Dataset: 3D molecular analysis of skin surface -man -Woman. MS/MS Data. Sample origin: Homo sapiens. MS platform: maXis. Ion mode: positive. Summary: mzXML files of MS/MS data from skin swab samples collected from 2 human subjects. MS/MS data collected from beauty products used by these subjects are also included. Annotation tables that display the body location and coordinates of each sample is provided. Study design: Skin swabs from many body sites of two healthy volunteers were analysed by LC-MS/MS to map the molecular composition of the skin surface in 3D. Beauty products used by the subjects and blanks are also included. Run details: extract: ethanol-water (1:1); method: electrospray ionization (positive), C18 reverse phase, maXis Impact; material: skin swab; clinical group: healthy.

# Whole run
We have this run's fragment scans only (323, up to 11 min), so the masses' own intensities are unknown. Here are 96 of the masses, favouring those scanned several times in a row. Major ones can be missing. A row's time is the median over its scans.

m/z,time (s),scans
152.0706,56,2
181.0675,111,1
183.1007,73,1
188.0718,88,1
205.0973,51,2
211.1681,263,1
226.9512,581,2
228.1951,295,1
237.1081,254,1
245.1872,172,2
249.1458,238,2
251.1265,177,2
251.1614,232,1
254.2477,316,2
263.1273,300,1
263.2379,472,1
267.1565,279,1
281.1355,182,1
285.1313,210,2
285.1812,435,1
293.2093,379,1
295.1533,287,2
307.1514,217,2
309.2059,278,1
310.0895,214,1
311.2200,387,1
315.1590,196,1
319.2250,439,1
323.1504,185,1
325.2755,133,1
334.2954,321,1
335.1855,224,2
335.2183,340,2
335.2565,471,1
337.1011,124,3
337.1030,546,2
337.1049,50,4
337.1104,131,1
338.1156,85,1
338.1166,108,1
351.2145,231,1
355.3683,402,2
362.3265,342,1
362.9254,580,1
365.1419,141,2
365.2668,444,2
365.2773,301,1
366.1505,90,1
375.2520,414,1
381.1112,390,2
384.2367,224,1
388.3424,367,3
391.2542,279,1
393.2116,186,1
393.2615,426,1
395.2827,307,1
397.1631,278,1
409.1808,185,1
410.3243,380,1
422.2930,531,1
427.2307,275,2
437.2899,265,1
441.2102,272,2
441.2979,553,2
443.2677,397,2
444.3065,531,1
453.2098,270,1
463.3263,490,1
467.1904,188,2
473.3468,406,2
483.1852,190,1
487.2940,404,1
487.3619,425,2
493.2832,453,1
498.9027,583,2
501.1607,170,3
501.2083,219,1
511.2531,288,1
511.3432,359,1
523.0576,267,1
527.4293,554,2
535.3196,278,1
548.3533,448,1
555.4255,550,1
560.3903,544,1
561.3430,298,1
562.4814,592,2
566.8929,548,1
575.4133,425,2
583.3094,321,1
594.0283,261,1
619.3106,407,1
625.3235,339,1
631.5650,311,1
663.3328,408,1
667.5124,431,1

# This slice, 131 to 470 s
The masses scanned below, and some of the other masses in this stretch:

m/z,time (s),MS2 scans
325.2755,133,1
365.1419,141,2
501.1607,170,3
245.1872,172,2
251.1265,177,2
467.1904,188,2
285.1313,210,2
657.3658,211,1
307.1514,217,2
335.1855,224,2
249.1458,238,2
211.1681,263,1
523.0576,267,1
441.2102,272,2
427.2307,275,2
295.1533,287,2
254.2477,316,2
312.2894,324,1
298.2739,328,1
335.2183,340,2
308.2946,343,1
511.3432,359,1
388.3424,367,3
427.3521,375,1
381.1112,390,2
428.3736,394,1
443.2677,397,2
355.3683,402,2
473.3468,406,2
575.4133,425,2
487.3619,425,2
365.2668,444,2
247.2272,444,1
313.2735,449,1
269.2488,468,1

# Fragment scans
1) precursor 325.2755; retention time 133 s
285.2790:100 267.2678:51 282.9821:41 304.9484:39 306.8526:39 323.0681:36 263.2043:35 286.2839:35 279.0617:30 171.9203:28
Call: Ion formula probably C20H37O3+. The call may need more than this one scan. Some main peaks are unassigned, so the spectrum may be mixed.

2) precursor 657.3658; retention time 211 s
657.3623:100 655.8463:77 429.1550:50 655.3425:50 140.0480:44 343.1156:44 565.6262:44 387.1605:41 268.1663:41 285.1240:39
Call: Ion formula probably C28H58NaO15+. This ion alone may not settle the call.

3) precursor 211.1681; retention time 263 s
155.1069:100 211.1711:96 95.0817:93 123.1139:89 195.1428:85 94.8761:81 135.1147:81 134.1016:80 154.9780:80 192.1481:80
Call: Ion formula probably C13H23O2+. Some main peaks are unassigned, so the spectrum may be mixed.

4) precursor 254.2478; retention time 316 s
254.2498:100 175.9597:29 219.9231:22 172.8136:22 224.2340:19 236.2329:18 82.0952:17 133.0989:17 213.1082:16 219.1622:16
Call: Ion formula probably C16H32NO+. This ion alone may not settle the call. Some main peaks are unassigned, so the spectrum may be mixed.

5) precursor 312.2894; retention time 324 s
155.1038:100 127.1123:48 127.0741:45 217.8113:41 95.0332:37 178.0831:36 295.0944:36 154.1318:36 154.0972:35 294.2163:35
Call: Ion formula probably C19H38NO2+. Some main peaks are unassigned, so the spectrum may be mixed.

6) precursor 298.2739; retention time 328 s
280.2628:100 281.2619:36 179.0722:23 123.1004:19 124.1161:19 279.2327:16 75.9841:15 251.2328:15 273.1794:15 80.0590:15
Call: Ion formula C18H36NO2+; adduct and structure open. Some main peaks are unassigned, so the spectrum may be mixed.

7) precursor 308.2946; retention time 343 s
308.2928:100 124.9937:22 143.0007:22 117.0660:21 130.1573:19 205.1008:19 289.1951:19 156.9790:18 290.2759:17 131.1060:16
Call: Ion formula probably C20H38NO+. Possibly formed in the source. Some main peaks are unassigned, so the spectrum may be mixed.

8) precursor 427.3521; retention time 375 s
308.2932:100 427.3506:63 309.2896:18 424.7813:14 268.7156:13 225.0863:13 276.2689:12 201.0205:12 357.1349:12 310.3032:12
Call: Ion formula probably C24H47N2O4+.
Structure candidates for C24H46N2O4 [M+H]+, most likely first: CCCCCCCCC=CCCCCCCCC(=O)NCCN(CCO)CC(=O)O (38%); other (62%)
Peaks: 427.3506 = C24H47N2O4+ precursor; 309.2896 = C19H37N2O+; 308.2932 = C20H38NO+; 276.2689 = C19H34N+

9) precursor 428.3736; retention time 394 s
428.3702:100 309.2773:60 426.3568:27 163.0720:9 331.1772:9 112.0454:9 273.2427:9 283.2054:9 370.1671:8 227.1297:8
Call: Ion formula probably C25H50NO4+.

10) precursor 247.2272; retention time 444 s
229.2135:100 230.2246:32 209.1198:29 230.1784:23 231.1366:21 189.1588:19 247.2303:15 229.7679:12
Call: Ion formula probably C14H31O3+. A better scan would help confirm this.

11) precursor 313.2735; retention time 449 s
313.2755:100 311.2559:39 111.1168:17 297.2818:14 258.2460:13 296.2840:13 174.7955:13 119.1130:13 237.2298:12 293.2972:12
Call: Ion formula probably C19H37O3+. This ion alone may not settle the call.

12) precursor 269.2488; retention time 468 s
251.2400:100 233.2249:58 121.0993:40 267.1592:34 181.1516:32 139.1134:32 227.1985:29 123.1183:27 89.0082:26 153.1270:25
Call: Ion formula probably C17H33O2+. Some main peaks are unassigned, so the spectrum may be mixed.

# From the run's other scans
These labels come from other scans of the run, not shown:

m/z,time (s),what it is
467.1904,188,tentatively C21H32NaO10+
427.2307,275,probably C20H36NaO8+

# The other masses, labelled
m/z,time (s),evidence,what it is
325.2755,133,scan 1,tentatively C20H37O3+ (the spectrum may be mixed)
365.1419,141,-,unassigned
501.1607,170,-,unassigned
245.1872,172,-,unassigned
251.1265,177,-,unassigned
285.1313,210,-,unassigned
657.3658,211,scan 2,tentatively C28H58NaO15+
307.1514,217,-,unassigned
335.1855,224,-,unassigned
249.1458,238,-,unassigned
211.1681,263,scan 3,tentatively C13H23O2+ (the spectrum may be mixed)
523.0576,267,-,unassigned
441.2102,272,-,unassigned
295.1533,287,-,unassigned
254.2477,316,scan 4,tentatively C16H32NO+ (the spectrum may be mixed)
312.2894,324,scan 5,tentatively C19H38NO2+ (the spectrum may be mixed)
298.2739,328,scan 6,probably C18H36NO2+ (the spectrum may be mixed)
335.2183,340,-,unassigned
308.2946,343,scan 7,tentatively C20H38NO+ (the spectrum may be mixed)
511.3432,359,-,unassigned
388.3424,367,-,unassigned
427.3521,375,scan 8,tentatively C24H47N2O4+
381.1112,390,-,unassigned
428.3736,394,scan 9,tentatively C25H50NO4+
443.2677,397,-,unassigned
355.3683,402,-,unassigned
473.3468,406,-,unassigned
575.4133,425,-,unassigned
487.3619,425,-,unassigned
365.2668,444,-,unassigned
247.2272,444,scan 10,tentatively C14H31O3+
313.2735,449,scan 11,tentatively C19H37O3+
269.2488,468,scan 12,tentatively C17H33O2+ (the spectrum may be mixed)